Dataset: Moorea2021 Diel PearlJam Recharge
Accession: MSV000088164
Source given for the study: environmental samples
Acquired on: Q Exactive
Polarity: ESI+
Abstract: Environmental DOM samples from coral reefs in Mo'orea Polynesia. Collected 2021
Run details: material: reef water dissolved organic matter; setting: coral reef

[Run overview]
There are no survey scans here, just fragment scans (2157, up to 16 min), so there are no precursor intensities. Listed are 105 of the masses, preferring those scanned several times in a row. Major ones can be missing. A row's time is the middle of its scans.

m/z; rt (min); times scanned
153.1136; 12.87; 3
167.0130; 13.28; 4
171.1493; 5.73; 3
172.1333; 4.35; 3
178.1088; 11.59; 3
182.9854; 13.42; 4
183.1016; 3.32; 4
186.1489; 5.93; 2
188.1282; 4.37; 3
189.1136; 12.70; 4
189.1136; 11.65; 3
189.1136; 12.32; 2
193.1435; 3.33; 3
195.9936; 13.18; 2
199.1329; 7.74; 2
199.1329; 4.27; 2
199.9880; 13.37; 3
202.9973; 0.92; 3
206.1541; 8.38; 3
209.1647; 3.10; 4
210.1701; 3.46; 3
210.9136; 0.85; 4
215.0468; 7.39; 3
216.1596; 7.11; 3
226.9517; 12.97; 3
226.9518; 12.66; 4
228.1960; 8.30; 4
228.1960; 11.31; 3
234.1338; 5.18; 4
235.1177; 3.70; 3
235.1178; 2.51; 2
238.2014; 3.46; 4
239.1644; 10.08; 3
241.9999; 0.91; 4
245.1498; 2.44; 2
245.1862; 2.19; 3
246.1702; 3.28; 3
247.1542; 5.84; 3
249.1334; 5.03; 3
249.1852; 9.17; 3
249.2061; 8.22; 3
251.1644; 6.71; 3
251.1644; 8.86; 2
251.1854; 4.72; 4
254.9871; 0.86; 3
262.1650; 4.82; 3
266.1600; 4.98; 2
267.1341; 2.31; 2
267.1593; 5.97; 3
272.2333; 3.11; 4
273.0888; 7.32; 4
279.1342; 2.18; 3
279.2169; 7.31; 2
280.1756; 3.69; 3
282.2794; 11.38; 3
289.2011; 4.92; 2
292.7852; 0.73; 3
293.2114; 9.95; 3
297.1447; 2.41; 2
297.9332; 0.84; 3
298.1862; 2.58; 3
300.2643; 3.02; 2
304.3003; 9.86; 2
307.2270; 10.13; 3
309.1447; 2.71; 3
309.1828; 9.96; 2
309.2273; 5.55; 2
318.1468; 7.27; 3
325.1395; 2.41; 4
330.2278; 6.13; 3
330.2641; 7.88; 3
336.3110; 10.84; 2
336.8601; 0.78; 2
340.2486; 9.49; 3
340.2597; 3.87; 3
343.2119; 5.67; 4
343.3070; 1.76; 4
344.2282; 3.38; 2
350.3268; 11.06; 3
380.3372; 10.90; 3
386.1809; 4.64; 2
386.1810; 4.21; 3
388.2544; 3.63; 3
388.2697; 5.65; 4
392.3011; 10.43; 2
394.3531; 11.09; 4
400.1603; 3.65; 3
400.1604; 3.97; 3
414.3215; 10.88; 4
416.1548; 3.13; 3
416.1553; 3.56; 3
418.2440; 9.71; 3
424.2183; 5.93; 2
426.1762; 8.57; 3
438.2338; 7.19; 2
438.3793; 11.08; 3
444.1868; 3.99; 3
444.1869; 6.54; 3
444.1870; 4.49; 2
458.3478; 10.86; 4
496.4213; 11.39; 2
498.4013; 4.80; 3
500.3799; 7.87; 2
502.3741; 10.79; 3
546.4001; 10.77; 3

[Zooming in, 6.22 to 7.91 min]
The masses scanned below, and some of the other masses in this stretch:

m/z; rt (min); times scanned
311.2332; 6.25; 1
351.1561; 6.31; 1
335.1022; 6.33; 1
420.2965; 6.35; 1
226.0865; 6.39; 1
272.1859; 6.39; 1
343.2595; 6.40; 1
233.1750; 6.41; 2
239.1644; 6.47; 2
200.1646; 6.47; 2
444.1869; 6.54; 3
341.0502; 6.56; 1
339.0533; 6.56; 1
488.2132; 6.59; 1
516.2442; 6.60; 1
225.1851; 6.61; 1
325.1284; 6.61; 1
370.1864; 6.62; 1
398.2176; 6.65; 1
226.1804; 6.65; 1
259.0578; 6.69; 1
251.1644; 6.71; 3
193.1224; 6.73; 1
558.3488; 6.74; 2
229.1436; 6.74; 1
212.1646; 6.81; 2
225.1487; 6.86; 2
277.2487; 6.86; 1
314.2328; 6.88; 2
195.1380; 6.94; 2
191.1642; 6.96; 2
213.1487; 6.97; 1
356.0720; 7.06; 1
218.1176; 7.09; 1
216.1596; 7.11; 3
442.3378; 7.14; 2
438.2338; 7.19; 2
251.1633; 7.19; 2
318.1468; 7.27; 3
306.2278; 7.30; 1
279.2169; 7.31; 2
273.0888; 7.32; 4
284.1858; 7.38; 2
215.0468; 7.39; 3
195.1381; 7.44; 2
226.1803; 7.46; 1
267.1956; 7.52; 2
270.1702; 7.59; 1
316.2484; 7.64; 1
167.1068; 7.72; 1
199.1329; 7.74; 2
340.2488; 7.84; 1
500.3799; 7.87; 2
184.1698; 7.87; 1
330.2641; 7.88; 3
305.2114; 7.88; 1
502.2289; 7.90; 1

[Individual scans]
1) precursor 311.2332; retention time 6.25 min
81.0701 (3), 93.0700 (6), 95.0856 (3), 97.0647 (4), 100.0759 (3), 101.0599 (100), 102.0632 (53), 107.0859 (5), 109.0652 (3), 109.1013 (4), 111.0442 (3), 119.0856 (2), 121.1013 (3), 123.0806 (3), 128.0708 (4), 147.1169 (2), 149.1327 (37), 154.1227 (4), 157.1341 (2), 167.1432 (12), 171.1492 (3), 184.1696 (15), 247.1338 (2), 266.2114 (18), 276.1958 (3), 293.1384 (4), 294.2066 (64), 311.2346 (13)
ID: Best ion formula, uncertain: C17H31N2O3+. Estimated probability 0.82.
Peaks:
  93.0700: C7H9+
  101.0599: C5H9O2+
  107.0859: C8H11+
  149.1327: C11H17+
  154.1227: C9H16NO+
  167.1432: C11H19O+
  184.1696: C11H22NO+
  266.2114: C16H28NO2+ (loss of CH3NO)
  294.2066: C17H28NO3+ (loss of NH3)
  311.2346: precursor

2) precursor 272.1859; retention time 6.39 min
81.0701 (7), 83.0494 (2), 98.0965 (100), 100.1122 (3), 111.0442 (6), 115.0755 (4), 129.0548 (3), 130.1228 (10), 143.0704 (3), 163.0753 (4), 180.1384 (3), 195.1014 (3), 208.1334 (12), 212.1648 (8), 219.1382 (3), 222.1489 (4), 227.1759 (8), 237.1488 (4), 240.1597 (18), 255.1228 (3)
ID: Ion C14H26NO4+, likely [M+H]+ of C14H25NO4; structure open. Estimated probability 0.85.
Peaks:
  81.0701: C6H9+
  98.0965: C6H12N+
  111.0442: C6H7O2+
  130.1228: C7H16NO+
  208.1334: C12H18NO2+
  212.1648: C12H22NO2+ (loss of C2H4O2)
  240.1597: C13H22NO3+ (loss of CH4O)

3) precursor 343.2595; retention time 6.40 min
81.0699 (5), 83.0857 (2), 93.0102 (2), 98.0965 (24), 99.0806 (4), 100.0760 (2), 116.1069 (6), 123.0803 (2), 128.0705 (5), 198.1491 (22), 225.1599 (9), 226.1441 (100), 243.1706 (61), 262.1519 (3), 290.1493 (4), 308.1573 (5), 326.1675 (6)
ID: Best ion formula, uncertain: C18H35N2O4+. Estimated probability 0.85.
Peaks:
  81.0699: C6H9+
  98.0965: C6H12N+
  99.0806: C6H11O+
  116.1069: C6H14NO+
  128.0705: C6H10NO2+
  198.1491: C11H20NO2+
  225.1599: C12H21N2O2+
  226.1441: C12H20NO3+
  243.1706: C12H23N2O3+

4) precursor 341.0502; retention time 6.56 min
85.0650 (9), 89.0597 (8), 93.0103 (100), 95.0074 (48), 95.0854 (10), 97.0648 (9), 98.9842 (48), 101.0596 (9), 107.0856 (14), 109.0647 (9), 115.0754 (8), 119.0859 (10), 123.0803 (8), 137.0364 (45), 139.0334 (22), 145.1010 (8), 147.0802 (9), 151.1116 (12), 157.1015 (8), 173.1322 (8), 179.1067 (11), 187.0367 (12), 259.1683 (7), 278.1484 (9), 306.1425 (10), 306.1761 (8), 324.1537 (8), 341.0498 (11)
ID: By mass alone: 123.0803 C8H11O+, 119.0859 C9H11+, 115.0754 C6H11O2+, 109.0647 C7H9O+, 107.0856 C8H11+, 101.0596 C5H9O2+, 97.0648 C6H9O+, 95.0854 C7H11+, 89.0597 C4H9O2+, 85.0650 C5H9O+.

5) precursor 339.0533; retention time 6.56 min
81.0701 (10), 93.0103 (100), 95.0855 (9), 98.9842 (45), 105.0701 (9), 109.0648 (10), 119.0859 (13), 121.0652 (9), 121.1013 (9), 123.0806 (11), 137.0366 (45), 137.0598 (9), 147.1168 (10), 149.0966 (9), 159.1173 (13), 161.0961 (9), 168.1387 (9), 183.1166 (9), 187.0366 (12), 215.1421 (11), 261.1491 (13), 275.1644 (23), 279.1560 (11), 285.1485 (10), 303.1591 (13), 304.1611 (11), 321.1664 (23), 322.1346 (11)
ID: Best ion formula, uncertain: C11H22Cl3O5+. Estimated probability 0.64.
Peaks:
  81.0701: C6H9+
  93.0103: C3H6ClO+
  95.0855: C7H11+
  98.9842: CH4ClO3+
  105.0701: C8H9+
  109.0648: C7H9O+
  119.0859: C9H11+
  121.0652: C8H9O+
  121.1013: C9H13+
  123.0806: C8H11O+
  137.0366: C5H10ClO2+
  147.1168: C11H15+
  149.0966: C10H13O+
  187.0366: C5H12ClO5+
Chance of each structure for C11H21Cl3O5 [M+H]+:
  OC(CCl)COCCOCC(CCl)OCC(O)CCl 12%
  something else 88%

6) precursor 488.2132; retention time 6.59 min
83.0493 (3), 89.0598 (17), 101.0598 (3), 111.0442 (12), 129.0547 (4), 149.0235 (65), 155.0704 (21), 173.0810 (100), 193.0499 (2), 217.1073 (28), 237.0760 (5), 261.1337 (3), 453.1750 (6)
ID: Ion C22H34NO11+, likely [M+NH4]+ of C22H30O11; structure open. Estimated probability 0.98. Class: Carboxylic acids and derivatives.
Peaks:
  89.0598: C4H9O2+
  111.0442: C6H7O2+
  129.0547: C6H9O3+
  149.0235: C8H5O3+
  155.0704: C8H11O3+
  173.0810: C8H13O4+
  217.1073: C10H17O5+
  237.0760: C12H13O5+
  453.1750: C22H29O10+ (loss of H2O + NH3)

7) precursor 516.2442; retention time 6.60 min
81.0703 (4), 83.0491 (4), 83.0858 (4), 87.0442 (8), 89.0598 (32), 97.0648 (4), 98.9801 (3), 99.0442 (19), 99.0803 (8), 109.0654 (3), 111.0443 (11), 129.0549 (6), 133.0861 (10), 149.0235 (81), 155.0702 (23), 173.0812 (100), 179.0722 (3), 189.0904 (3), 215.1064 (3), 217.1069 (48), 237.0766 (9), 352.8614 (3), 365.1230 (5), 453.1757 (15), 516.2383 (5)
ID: Ion C24H38NO11+, likely [M+NH4]+ of C24H34O11; structure open. Estimated probability 0.80.
Peaks:
  81.0703: C6H9+
  87.0442: C4H7O2+
  89.0598: C4H9O2+
  97.0648: C6H9O+
  99.0442: C5H7O2+
  99.0803: C6H11O+
  111.0443: C6H7O2+
  129.0549: C6H9O3+
  133.0861: C6H13O3+
  149.0235: C8H5O3+
  155.0702: C8H11O3+
  173.0812: C8H13O4+
  217.1069: C10H17O5+
  237.0766: C12H13O5+
  453.1757: C22H29O10+

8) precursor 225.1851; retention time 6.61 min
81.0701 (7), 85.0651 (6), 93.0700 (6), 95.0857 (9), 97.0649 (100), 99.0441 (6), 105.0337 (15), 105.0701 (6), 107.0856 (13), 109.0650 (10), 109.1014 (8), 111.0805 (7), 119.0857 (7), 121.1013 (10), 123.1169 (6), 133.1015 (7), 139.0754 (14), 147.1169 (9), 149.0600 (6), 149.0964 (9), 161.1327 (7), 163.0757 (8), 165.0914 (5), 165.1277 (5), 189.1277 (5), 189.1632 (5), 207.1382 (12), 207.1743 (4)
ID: Ion C14H25O2+, likely [M+H]+ of C14H24O2; structure open. Estimated probability 0.87.
Peaks:
  81.0701: C6H9+
  85.0651: C5H9O+
  93.0700: C7H9+
  95.0857: C7H11+
  97.0649: C6H9O+
  99.0441: C5H7O2+
  105.0701: C8H9+
  107.0856: C8H11+
  109.0650: C7H9O+
  109.1014: C8H13+
  111.0805: C7H11O+
  119.0857: C9H11+
  121.1013: C9H13+
  123.1169: C9H15+
  139.0754: C8H11O2+ (loss of C6H14)
  147.1169: C11H15+
  161.1327: C12H17+
  165.1277: C11H17O+ (loss of C3H8O)
  189.1632: C14H21+ (loss of 2 H2O)
  207.1743: C14H23O+ (loss of H2O)

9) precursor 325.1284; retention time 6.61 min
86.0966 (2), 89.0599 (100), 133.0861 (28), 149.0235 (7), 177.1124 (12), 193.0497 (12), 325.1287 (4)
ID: The ion is C16H21O7+. Estimated probability 0.96. Class: Benzene and substituted derivatives.
Peaks:
  89.0599: C4H9O2+
  133.0861: C6H13O3+
  149.0235: C8H5O3+
  177.1124: C8H17O4+
  193.0497: C10H9O4+
  325.1287: precursor

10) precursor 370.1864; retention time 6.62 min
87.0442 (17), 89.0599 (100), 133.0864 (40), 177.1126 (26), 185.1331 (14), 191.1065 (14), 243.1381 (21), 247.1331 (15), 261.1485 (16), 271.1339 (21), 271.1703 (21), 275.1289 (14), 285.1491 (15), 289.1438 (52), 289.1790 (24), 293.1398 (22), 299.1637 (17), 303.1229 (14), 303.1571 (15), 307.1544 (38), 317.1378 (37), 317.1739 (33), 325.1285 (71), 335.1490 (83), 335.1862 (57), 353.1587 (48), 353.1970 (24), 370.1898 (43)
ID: Ion C18H28NO7+, likely [M+NH4]+ of C18H24O7; structure open. Estimated probability 0.99.
Peaks:
  87.0442: C4H7O2+
  89.0599: C4H9O2+
  133.0864: C6H13O3+
  177.1126: C8H17O4+
  185.1331: C14H17+
  191.1065: C12H15O2+
  243.1381: C16H19O2+
  247.1331: C15H19O3+
  261.1485: C16H21O3+
  271.1339: C17H19O3+
  275.1289: C16H19O4+
  289.1438: C17H21O4+
  303.1229: C17H19O5+
  307.1544: C17H23O5+ (loss of CH5NO2)
  317.1378: C18H21O5+ (loss of 2 H2O + NH3)
  325.1285: C16H21O7+ (loss of C2H7N)
  335.1490: C18H23O6+ (loss of H2O + NH3)
  353.1587: C18H25O7+ (loss of NH3)
  370.1898: precursor

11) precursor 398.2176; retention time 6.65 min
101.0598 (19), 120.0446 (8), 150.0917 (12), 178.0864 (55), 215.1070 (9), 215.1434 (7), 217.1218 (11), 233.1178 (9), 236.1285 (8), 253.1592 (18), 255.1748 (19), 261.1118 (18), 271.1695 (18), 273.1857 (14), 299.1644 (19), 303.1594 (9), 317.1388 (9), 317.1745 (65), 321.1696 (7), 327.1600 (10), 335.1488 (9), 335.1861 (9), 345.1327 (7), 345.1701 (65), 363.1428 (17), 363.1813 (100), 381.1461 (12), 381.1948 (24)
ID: The ion is C20H32NO7+. Estimated probability 1.00.
Peaks:
  101.0598: C5H9O2+
  150.0917: C9H12NO+
  178.0864: C10H12NO2+
  215.1070: C14H15O2+
  215.1434: C15H19O+
  217.1218: C14H17O2+
  233.1178: C14H17O3+
  236.1285: C13H18NO3+
  253.1592: C18H21O+
  255.1748: C18H23O+
  271.1695: C18H23O2+
  273.1857: C18H25O2+
  299.1644: C19H23O3+
  303.1594: C18H23O4+
  317.1388: C18H21O5+
  317.1745: C19H25O4+
  321.1696: C18H25O5+ (loss of C2H7NO2)
  327.1600: C20H23O4+
  335.1488: C18H23O6+
  335.1861: C19H27O5+ (loss of CH5NO2)
  345.1701: C20H25O5+ (loss of 2 H2O + NH3)
  363.1813: C20H27O6+ (loss of H2O + NH3)

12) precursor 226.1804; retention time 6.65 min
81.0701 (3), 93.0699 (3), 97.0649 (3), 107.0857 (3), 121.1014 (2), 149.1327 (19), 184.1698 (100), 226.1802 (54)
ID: The ion is C13H24NO2+. Estimated probability 1.00.
Peaks:
  149.1327: C11H17+ (loss of C2H7NO2)
  184.1698: C11H22NO+ (loss of C2H2O)
  226.1802: precursor

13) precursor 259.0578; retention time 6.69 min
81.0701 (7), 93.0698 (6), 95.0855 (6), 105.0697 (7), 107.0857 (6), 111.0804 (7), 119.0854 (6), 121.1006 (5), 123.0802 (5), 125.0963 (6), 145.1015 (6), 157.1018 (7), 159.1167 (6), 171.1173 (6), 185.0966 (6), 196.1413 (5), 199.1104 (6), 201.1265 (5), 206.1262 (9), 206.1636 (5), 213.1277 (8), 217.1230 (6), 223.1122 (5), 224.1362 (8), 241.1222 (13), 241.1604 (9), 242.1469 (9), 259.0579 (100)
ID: Best ion formula, uncertain: C12H12NaO5+. This ion alone may not settle the call.

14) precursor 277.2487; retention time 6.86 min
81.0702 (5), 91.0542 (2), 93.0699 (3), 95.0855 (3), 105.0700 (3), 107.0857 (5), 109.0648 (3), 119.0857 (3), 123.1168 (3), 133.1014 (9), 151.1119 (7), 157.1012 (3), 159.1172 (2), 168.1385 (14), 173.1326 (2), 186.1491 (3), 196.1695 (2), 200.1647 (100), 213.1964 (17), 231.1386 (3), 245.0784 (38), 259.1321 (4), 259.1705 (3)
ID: No confident match or formula.

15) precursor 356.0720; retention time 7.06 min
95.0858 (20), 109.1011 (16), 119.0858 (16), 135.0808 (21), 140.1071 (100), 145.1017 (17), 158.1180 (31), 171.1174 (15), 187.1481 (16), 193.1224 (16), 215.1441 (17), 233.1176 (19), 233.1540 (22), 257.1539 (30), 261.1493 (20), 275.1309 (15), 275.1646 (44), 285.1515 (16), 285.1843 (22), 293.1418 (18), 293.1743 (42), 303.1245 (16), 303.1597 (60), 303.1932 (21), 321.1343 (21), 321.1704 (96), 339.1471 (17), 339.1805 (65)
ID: By mass alone: 145.1017 C11H13+, 140.1071 C8H14NO+, 135.0808 C9H11O+, 119.0858 C9H11+, 109.1011 C8H13+, 95.0858 C7H11+.

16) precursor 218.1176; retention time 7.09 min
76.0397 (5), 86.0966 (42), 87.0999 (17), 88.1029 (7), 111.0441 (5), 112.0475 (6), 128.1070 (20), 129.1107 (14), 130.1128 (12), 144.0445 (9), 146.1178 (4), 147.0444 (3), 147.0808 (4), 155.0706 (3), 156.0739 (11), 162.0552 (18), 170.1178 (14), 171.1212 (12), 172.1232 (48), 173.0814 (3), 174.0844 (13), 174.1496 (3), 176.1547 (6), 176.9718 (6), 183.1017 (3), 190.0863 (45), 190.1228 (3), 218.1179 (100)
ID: Best ion formula, uncertain: C13H16NO2+.

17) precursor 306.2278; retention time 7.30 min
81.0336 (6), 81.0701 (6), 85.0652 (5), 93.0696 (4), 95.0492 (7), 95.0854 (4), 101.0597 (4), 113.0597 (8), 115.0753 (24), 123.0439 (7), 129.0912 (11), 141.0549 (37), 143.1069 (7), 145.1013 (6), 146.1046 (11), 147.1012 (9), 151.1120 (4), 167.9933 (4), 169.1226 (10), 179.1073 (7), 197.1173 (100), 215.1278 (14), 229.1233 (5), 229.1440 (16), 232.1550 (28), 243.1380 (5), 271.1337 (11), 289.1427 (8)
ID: Best ion formula, uncertain: C15H32NO5+. The call may need more than this one scan.

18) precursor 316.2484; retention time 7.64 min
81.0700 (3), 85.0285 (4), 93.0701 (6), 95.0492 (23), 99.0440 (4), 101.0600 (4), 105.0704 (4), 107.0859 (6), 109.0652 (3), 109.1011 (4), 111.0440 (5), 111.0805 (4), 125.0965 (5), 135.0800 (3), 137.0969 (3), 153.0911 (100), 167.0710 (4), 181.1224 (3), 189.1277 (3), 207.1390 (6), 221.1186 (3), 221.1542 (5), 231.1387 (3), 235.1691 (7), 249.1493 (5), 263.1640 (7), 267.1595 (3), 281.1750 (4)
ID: Best ion formula, uncertain: C17H34NO4+. Estimated probability 0.56.
Peaks:
  93.0701: C7H9+
  95.0492: C6H7O+
  107.0859: C8H11+
  109.1011: C8H13+
  111.0440: C6H7O2+
  125.0965: C8H13O+
  153.0911: C9H13O2+
  167.0710: C9H11O3+
  221.1542: C14H21O2+
  235.1691: C15H23O2+

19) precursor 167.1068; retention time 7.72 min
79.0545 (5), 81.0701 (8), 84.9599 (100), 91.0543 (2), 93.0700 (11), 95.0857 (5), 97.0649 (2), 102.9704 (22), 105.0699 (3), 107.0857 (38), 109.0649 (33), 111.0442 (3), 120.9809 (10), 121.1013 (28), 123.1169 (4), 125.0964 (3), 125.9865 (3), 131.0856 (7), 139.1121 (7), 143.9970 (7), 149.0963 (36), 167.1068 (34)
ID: Ion C10H15O2+, likely [M+H]+ of C10H14O2; structure open. Estimated probability 0.83.
Peaks:
  79.0545: C6H7+ (loss of C4H8O2)
  81.0701: C6H9+ (loss of C4H6O2)
  93.0700: C7H9+ (loss of C3H6O2)
  95.0857: C7H11+ (loss of C3H4O2)
  107.0857: C8H11+ (loss of C2H4O2)
  109.0649: C7H9O+ (loss of C3H6O)
  121.1013: C9H13+ (loss of CH2O2)
  123.1169: C9H15+ (loss of CO2)
  131.0856: C10H11+ (loss of 2 H2O)
  139.1121: C9H15O+ (loss of CO)
  149.0963: C10H13O+ (loss of H2O)
  167.1068: precursor

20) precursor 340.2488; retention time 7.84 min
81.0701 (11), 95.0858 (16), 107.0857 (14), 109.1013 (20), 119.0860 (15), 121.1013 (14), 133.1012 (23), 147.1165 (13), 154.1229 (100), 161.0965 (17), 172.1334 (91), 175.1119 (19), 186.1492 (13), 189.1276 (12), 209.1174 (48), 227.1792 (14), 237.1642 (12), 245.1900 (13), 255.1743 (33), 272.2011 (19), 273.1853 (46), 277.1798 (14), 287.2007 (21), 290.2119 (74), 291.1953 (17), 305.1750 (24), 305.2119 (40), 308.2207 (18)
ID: Ion C19H34NO4+, likely [M+H]+ of C19H33NO4; structure open. Estimated probability 0.87.
Peaks:
  81.0701: C6H9+
  95.0858: C7H11+
  107.0857: C8H11+
  109.1013: C8H13+
  119.0860: C9H11+
  121.1013: C9H13+
  133.1012: C10H13+
  147.1165: C11H15+
  154.1229: C9H16NO+
  161.0965: C11H13O+
  172.1334: C9H18NO2+
  175.1119: C12H15O+
  186.1492: C10H20NO2+
  209.1174: C12H17O3+
  227.1792: C17H23+
  237.1642: C18H21+
  245.1900: C17H25O+
  255.1743: C18H23O+
  272.2011: C18H26NO+
  273.1853: C18H25O2+
  277.1798: C17H25O3+
  287.2007: C19H27O2+ (loss of 2 H2O + NH3)
  290.2119: C18H28NO2+
  291.1953: C18H27O3+
  305.2119: C19H29O3+ (loss of H2O + NH3)

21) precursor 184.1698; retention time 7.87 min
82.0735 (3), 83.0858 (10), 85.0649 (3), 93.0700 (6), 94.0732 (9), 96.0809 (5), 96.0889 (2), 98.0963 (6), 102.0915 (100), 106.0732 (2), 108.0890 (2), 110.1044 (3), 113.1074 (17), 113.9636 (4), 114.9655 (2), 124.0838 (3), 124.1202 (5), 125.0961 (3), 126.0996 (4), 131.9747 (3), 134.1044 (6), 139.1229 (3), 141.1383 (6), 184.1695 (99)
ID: Ion C11H22NO+, likely [M+H]+ of C11H21NO; structure open. Estimated probability 0.89.
Peaks:
  83.0858: C6H11+
  93.0700: C7H9+
  96.0809: C6H10N+ (loss of C5H12O)
  98.0963: C6H12N+ (loss of C5H10O)
  102.0915: C5H12NO+ (loss of C6H10)
  184.1695: precursor

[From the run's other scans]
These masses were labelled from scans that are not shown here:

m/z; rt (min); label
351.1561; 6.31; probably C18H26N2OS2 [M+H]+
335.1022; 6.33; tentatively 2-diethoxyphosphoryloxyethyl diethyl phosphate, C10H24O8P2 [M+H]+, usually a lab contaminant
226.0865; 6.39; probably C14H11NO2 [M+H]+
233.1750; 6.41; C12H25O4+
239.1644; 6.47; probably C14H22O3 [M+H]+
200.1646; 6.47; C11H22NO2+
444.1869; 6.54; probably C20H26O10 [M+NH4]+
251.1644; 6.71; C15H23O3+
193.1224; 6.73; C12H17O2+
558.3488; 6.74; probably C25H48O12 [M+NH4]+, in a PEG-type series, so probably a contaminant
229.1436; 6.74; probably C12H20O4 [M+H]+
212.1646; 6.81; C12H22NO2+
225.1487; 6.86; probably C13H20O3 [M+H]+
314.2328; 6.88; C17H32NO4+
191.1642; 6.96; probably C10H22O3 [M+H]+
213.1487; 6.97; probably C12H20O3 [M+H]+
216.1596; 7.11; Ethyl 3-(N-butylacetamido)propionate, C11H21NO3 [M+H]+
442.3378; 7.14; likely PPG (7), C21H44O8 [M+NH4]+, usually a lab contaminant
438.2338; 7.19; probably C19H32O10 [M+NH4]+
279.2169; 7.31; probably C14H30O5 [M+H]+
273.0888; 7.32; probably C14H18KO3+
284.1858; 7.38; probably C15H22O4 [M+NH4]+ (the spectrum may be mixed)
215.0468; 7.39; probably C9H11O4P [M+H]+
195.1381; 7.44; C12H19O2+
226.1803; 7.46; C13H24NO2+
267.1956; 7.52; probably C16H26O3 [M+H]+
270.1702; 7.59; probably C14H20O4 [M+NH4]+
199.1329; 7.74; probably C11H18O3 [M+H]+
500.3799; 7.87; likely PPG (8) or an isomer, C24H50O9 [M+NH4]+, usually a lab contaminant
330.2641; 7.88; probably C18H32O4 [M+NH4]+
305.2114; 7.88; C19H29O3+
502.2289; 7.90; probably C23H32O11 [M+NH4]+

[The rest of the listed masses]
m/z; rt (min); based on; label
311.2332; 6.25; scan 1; tentatively C17H31N2O3+
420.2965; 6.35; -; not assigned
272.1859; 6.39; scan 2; probably C14H25NO4 [M+H]+
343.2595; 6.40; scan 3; tentatively C18H35N2O4+
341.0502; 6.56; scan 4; not assigned
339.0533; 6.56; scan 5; tentatively C11H22Cl3O5+
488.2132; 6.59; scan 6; probably C22H30O11 [M+NH4]+
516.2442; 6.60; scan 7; probably C24H34O11 [M+NH4]+
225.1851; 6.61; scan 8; probably C14H24O2 [M+H]+
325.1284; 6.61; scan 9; C16H21O7+
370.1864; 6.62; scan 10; probably C18H24O7 [M+NH4]+
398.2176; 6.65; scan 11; C20H32NO7+
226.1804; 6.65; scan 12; C13H24NO2+
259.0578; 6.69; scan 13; tentatively C12H12NaO5+
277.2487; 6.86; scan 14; not assigned
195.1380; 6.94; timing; probably [M+H-H2O]+ of the molecule that gives 213.1487 (C12H20O3)
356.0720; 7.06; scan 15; not assigned
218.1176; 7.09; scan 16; tentatively C13H16NO2+
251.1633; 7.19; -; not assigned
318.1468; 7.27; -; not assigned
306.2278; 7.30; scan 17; tentatively C15H32NO5+
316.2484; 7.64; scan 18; tentatively C17H34NO4+
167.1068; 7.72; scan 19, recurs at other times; probably C10H14O2 [M+H]+ (perhaps background, or a peak's tail)
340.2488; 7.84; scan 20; probably C19H33NO4 [M+H]+
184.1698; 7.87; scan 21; probably C11H21NO [M+H]+

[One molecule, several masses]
- At 6.97 min, 2 masses probably come from one molecule, C12H20O3: 213.1487 [M+H]+ and 195.1380 [M+H-H2O]+.